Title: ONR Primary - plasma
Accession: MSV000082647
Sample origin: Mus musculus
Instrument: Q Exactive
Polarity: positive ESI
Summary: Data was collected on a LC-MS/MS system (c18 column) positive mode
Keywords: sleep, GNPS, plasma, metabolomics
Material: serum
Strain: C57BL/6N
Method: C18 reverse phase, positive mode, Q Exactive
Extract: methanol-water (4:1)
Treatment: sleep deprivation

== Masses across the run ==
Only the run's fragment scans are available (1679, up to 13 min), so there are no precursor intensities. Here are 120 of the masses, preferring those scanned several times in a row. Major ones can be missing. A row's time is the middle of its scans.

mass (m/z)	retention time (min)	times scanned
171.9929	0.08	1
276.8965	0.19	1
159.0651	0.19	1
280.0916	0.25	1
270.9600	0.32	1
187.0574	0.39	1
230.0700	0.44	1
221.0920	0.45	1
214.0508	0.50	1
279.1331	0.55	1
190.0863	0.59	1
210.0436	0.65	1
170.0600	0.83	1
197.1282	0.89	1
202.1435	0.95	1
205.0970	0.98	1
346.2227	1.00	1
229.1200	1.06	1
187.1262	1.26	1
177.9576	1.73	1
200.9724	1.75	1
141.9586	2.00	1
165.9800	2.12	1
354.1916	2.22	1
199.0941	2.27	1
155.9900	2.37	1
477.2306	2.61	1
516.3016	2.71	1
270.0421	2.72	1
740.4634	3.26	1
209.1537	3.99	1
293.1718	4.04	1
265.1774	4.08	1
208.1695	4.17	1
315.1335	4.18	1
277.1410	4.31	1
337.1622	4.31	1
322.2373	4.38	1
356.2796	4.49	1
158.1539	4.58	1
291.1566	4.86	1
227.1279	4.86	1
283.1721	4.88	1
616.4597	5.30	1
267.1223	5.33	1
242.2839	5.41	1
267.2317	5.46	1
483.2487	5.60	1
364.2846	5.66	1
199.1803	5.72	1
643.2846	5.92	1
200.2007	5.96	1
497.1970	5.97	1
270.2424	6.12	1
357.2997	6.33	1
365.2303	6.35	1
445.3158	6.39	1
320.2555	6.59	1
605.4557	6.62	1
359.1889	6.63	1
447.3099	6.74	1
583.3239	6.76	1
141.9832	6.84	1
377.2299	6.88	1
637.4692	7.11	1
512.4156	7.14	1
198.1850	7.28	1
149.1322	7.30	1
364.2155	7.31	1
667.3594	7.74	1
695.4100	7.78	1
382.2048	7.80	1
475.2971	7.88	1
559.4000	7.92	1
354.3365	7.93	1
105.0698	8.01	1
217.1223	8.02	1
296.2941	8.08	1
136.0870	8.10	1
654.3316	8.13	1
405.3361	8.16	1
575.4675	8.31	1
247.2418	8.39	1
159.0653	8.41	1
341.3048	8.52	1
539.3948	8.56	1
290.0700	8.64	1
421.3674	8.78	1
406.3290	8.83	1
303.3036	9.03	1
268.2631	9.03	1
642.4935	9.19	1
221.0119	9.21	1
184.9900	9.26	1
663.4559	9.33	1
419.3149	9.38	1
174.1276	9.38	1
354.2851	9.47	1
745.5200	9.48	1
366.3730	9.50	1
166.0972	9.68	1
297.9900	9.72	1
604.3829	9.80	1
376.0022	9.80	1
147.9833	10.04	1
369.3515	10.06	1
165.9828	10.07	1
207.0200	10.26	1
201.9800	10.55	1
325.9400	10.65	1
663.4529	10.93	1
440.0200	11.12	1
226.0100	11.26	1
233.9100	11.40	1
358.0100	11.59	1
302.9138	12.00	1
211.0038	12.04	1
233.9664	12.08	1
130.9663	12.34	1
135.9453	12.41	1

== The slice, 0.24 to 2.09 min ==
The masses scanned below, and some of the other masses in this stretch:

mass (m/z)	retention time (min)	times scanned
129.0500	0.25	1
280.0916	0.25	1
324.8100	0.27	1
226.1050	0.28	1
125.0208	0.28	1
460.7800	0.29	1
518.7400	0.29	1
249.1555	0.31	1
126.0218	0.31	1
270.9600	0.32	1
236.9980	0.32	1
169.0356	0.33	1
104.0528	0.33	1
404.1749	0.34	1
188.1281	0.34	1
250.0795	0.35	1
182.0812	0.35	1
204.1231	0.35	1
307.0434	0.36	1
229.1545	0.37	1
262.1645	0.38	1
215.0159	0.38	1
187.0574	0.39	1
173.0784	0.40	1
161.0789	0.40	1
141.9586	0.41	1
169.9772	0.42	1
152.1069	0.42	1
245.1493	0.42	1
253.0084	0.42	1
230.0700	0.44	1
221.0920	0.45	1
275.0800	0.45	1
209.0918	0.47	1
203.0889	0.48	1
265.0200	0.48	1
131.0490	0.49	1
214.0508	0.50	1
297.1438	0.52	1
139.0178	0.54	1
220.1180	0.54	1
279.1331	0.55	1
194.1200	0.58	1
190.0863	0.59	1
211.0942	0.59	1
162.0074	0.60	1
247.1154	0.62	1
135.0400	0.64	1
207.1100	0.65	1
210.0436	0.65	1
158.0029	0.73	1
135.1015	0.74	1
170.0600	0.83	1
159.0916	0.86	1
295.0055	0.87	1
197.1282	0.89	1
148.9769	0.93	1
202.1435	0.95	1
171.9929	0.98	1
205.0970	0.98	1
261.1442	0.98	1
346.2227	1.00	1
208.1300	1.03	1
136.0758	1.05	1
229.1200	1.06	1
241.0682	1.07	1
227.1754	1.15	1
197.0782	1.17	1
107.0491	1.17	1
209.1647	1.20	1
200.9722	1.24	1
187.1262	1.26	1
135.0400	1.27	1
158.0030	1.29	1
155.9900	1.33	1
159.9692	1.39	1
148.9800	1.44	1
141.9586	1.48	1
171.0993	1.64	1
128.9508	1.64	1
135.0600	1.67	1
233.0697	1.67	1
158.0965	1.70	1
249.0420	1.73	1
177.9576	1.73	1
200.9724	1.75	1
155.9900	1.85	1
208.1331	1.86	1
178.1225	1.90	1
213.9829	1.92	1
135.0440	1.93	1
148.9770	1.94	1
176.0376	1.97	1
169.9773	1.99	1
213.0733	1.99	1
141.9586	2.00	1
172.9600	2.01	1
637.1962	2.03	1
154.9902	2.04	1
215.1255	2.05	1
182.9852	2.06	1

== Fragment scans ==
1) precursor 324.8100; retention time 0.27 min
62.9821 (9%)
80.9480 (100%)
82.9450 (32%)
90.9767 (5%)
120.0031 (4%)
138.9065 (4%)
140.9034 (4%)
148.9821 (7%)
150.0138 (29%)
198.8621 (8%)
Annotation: Reads as inorganic or metal-containing ion.

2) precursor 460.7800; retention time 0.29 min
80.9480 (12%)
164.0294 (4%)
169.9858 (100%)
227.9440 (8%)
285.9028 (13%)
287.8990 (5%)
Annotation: Reads as inorganic or metal-containing ion.

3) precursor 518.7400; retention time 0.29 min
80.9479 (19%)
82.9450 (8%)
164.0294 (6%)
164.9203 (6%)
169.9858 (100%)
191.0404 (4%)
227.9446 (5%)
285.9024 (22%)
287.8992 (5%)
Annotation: Reads as inorganic or metal-containing ion.

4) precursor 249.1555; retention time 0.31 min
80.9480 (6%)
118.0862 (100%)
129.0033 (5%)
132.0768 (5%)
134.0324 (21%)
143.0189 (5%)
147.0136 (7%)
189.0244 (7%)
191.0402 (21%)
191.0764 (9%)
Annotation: Ion formula probably C9H21N4O4+. This ion alone may not settle the call.
Fragment ions: 191.0764 C5H11N4O4+ loss of C4H10; 132.0768 C4H10N3O2+; 118.0862 C5H12NO2+

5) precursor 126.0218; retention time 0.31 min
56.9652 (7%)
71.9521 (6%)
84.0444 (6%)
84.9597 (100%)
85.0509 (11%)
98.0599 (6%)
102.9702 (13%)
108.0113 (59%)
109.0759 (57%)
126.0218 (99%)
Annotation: Best structure, with high confidence: Taurine, NCCS(=O)(=O)O (C2H7NO3S, [M+H]+).

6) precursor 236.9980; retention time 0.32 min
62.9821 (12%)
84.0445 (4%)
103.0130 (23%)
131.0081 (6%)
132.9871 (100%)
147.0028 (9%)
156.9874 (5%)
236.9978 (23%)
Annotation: Reads as inorganic or metal-containing ion. A better scan would help confirm this.

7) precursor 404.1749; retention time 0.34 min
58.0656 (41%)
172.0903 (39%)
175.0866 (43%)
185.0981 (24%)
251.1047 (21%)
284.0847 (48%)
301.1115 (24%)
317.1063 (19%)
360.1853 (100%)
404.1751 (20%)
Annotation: Losses from the precursor: CO2 to 360.1853. Low-mass fragments fit 58.0656 C3H8N+. No formula scored well. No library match.

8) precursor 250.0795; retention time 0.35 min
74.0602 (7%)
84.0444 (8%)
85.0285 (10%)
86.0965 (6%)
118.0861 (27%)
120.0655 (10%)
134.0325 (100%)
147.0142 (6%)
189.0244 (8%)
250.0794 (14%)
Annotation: Ion formula probably C9H13N3NaO4+.
Fragment ions: 250.0794 C9H13N3NaO4+ precursor; 134.0325 C4H5N3NaO+; 120.0655 C4H10NO3+; 118.0861 C5H12NO2+; 86.0965 C5H12N+; 85.0285 C4H5O2+; 84.0444 C4H6NO+; 74.0602 C3H8NO+

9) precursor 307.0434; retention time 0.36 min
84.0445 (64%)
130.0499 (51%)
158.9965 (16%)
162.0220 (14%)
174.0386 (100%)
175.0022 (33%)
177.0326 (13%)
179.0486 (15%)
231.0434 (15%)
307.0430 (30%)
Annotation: Losses from the precursor: C5H8O4 to 175.0022. Low-mass fragments fit 130.0499 C5H8NO3+, 84.0445 C4H6NO+. Commonly read as 84.0445 (glutamate or glutamine fragment), though other structures fit. Tentative formulas, best first: C8H12N4O7P+, score 0.15. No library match.

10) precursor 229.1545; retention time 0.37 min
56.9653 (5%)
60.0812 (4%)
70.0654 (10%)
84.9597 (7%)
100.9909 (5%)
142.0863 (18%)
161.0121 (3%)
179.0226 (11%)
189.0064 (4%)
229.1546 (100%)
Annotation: Ion formula probably C11H21N2O3+.

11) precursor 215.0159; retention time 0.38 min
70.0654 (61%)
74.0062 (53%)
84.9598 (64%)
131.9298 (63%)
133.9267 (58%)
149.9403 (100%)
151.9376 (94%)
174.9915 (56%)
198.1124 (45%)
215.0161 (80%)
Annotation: No formula scored well. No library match.

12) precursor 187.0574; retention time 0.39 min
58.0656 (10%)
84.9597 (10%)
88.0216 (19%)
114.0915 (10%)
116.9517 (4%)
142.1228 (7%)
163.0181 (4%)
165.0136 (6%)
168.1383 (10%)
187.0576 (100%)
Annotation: No formula scored well. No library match.

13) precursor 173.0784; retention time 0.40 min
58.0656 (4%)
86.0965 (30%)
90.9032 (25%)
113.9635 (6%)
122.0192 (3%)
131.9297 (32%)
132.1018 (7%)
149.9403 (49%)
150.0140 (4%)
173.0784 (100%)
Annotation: No formula scored well. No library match.

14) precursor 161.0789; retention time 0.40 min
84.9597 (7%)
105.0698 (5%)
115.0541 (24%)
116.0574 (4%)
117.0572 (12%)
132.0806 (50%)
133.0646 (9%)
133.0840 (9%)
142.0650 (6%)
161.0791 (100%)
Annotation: Ion formula probably C10H10NO+. What was isolated is the M+1 isotope of that ion.

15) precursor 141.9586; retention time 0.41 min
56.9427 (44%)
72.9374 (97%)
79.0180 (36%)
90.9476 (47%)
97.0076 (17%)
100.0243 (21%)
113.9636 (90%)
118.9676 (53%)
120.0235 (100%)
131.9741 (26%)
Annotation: Reads as inorganic or metal-containing ion.

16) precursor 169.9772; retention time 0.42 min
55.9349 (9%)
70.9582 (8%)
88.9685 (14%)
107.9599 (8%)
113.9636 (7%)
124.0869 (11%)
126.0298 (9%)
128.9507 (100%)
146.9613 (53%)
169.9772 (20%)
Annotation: Reads as inorganic or metal-containing ion.

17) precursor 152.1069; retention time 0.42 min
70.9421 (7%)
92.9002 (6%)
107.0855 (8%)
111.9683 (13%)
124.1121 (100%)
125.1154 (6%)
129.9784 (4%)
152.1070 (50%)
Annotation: Ion C9H14NO+, likely [M+H]+ of C9H13NO; structure open.
Fragment ions: 152.1070 C9H14NO+ precursor; 124.1121 C8H14N+ loss of CO; 107.0855 C8H11+ loss of CH3NO

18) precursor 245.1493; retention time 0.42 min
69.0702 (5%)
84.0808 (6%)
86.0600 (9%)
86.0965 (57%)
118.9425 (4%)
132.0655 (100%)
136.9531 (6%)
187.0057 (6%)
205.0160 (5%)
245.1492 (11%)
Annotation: [M+H]+ of C11H20N2O4; a weak lead is CC(C)CC(N)C(=O)N1CC(O)CC1C(=O)O or something close to it. Class: Carboxylic acids and derivatives.
Fragment ions: 245.1492 C11H21N2O4+ precursor; 132.0655 C5H10NO3+; 86.0965 C5H12N+; 86.0600 C4H8NO+; 84.0808 C5H10N+; 69.0702 C5H9+

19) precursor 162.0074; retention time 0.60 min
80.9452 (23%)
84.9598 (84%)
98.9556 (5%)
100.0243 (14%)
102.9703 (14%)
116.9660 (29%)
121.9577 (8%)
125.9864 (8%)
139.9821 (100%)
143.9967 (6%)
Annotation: Reads as inorganic or metal-containing ion.

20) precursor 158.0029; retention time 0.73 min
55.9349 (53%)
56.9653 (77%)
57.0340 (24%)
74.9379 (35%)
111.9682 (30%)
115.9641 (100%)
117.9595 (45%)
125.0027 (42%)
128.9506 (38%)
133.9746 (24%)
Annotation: Reads as inorganic or metal-containing ion.

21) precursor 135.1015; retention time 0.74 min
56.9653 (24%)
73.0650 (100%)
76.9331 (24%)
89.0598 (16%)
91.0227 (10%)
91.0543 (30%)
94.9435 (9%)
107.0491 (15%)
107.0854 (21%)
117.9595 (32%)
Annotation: [M+H]+ of C6H14O3, probably 2-(2-Ethoxyethoxy)ethanol, CCOCCOCCO.

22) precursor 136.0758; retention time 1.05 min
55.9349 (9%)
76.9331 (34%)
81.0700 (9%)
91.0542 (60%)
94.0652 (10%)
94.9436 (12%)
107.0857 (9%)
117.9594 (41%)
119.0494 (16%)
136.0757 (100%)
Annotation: The ion is C8H10NO+.

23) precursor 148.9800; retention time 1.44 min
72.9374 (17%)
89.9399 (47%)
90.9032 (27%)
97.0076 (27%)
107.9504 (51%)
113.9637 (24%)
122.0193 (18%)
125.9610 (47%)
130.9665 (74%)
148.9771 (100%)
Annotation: Reads as inorganic or metal-containing ion.

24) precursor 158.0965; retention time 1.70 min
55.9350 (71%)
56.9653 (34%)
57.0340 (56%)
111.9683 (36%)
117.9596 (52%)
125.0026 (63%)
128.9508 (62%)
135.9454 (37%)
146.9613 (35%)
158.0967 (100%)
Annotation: No formula scored well. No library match.

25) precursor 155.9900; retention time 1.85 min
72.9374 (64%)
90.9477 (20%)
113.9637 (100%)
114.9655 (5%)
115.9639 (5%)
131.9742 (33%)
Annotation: Reads as inorganic or metal-containing ion.

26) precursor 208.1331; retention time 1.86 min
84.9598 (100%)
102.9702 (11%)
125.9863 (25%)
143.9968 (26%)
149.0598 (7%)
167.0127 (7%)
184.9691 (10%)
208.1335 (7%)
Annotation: Ion formula probably C12H18NO2+. Some main peaks are unassigned, so the spectrum may be mixed.

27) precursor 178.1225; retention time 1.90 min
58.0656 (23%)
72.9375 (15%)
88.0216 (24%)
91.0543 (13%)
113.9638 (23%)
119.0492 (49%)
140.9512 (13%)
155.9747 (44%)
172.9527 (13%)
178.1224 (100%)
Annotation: The ion is C11H16NO+.

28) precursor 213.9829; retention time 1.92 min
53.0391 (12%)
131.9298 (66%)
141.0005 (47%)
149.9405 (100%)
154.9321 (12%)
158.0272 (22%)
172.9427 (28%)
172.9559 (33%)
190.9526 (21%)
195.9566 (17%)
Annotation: Reads as inorganic or metal-containing ion.

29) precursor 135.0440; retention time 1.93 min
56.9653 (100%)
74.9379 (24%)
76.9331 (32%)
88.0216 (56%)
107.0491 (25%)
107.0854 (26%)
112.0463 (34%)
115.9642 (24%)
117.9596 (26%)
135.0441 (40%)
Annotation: Ion formula probably C8H7O2+. May be an in-source fragment. Some main peaks are unassigned, so the spectrum may be mixed.

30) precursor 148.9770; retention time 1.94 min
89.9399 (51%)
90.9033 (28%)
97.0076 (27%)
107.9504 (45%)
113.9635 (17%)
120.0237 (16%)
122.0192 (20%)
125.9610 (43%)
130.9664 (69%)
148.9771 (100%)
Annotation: Reads as inorganic or metal-containing ion.

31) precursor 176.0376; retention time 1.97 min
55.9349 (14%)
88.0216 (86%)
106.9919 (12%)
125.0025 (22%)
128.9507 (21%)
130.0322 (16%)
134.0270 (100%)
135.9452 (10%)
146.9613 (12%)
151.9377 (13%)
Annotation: Tentatively CC(=O)N1CSCC1C(=O)O (C6H9NO3S, [M+H]+). Class: Carboxylic acids and derivatives.
Fragment ions: 134.0270 C4H8NO2S+ loss of C2H2O; 130.0322 C5H8NOS+ loss of CH2O2; 88.0216 C3H6NS+ loss of C3H4O3
Structure candidates for C6H9NO3S [M+H]+, most likely first: CC(=O)N1CSCC1C(=O)O: 0.68; N-Acetyl-thiaproline, CC(=O)N1CCSC1C(=O)O: 0.07; none of these: 0.25

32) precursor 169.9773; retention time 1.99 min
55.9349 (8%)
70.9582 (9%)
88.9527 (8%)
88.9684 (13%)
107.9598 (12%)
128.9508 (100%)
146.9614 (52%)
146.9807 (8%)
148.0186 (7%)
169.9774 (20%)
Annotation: Reads as inorganic or metal-containing ion.

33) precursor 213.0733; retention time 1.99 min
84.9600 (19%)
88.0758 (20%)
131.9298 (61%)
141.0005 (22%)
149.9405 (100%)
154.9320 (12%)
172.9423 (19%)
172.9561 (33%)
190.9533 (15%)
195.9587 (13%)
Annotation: No formula scored well. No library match.

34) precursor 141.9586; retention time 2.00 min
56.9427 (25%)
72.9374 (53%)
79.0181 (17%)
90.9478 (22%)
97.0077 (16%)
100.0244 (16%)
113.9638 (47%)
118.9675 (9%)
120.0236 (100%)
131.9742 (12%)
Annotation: Reads as inorganic or metal-containing ion.

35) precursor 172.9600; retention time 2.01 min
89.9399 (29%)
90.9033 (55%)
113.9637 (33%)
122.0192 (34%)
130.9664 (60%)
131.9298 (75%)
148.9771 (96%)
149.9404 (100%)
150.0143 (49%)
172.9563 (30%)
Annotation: Reads as inorganic or metal-containing ion.

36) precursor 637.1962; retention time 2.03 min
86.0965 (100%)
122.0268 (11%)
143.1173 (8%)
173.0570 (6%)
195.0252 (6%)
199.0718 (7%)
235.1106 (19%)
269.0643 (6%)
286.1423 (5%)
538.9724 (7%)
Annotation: Ion C23H37N6O11S2+, likely [M+H]+ of C23H36N6O11S2; structure open. A better scan would help confirm this.
Fragment ions: 269.0643 C9H13N6S2+; 235.1106 C9H19N2O3S+; 173.0570 C7H5N6+; 143.1173 C7H15N2O+; 122.0268 C3H8NO2S+; 86.0965 C5H12N+

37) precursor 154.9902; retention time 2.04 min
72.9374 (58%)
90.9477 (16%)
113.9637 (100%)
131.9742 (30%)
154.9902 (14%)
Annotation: Reads as inorganic or metal-containing ion.

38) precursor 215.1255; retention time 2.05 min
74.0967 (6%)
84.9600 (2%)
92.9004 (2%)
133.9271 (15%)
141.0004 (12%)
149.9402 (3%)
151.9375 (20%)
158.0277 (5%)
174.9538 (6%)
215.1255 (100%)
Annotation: Low-mass fragments fit 74.0967 C4H12N+. No formula scored well. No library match.

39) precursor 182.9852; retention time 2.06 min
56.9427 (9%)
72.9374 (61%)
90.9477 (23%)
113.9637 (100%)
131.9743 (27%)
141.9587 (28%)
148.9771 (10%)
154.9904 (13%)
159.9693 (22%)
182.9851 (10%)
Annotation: Reads as inorganic or metal-containing ion.

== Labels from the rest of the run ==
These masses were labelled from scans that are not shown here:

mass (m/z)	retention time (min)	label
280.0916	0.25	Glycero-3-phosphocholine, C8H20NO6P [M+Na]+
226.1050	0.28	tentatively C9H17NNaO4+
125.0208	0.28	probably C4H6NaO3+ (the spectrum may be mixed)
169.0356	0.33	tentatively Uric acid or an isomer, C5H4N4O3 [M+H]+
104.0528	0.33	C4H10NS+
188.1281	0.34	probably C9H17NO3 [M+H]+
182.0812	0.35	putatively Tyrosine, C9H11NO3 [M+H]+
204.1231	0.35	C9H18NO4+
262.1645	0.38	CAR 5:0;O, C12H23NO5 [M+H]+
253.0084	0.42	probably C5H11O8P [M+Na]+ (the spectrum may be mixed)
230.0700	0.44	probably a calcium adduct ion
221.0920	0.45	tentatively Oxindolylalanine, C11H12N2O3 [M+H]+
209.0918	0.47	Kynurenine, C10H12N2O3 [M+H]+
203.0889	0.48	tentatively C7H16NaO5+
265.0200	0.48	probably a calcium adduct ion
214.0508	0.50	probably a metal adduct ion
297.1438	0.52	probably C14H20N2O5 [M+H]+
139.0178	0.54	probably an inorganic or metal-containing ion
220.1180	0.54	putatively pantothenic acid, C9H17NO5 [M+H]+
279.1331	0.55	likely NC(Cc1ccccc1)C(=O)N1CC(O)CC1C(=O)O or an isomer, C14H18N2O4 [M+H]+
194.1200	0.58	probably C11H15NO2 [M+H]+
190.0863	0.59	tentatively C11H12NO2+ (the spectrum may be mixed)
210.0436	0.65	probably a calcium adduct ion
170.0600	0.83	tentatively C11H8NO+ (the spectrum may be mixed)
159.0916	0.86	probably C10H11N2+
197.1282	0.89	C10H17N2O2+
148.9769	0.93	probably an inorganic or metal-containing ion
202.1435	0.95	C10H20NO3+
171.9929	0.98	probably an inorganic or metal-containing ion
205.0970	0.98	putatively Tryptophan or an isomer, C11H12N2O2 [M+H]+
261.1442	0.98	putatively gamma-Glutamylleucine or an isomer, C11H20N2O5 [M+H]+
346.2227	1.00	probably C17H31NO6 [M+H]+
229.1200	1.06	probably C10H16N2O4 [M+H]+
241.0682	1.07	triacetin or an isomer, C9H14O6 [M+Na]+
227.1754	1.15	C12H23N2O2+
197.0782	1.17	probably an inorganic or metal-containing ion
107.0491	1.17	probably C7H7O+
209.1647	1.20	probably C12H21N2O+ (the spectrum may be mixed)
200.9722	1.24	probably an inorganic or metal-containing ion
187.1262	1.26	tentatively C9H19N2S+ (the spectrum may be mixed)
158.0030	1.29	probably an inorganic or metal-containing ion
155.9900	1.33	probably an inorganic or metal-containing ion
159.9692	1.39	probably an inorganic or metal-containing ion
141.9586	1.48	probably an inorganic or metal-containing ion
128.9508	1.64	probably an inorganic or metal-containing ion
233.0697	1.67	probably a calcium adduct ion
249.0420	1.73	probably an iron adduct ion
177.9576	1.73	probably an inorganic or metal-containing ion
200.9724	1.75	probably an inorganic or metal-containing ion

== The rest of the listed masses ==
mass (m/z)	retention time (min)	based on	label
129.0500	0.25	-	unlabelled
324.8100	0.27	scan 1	probably an inorganic or metal-containing ion
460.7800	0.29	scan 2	probably an inorganic or metal-containing ion
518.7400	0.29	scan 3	probably an inorganic or metal-containing ion
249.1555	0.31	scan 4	tentatively C9H21N4O4+
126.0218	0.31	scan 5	likely Taurine, C2H7NO3S [M+H]+
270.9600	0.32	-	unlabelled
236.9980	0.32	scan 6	probably an inorganic or metal-containing ion
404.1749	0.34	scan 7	unlabelled
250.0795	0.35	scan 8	tentatively C9H13N3NaO4+
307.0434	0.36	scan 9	unlabelled
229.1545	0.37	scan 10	tentatively C11H21N2O3+
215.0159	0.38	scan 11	unlabelled
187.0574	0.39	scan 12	unlabelled
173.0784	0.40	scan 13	unlabelled
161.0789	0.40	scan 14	perhaps an isotope peak of C10H10NO+
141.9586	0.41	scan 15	probably an inorganic or metal-containing ion
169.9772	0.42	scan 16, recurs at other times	probably an inorganic or metal-containing ion (perhaps background, or a peak's tail)
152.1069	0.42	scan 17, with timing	probably [M+H-2H2O]+ of the molecule that gives 188.1281 (C9H17NO3)
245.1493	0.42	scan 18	tentatively CC(C)CC(N)C(=O)N1CC(O)CC1C(=O)O or an isomer, C11H20N2O4 [M+H]+
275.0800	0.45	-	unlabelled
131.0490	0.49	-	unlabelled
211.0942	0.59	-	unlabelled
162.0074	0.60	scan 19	probably an inorganic or metal-containing ion
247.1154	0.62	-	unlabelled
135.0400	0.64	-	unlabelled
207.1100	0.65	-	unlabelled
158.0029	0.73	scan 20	probably an inorganic or metal-containing ion
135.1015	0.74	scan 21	likely 2-(2-Ethoxyethoxy)ethanol, C6H14O3 [M+H]+, usually a lab contaminant
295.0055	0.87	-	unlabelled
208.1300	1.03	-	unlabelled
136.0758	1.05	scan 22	probably C8H10NO+
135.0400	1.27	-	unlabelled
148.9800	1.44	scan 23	probably an inorganic or metal-containing ion
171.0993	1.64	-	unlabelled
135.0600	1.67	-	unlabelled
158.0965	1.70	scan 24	unlabelled
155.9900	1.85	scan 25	probably an inorganic or metal-containing ion
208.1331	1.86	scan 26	tentatively C12H18NO2+ (the spectrum may be mixed)
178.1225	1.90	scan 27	probably C11H16NO+
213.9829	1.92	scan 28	probably an inorganic or metal-containing ion
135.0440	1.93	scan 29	tentatively C8H7O2+ (the spectrum may be mixed)
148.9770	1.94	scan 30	probably an inorganic or metal-containing ion
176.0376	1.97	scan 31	tentatively CC(=O)N1CSCC1C(=O)O, C6H9NO3S [M+H]+
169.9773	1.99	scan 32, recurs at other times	probably an inorganic or metal-containing ion (perhaps background, or a peak's tail)
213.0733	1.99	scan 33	unlabelled
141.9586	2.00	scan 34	probably an inorganic or metal-containing ion
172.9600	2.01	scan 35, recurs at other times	probably an inorganic or metal-containing ion (perhaps background, or a peak's tail)
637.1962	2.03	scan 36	probably C23H36N6O11S2 [M+H]+
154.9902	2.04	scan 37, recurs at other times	probably an inorganic or metal-containing ion (perhaps background, or a peak's tail)
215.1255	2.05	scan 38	unlabelled
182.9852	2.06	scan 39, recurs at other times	probably an inorganic or metal-containing ion (perhaps background, or a peak's tail)

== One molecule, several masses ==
- At 0.34 min, 2 masses probably come from one molecule, C9H17NO3: 188.1281 [M+H]+ and 152.1069 [M+H-2H2O]+.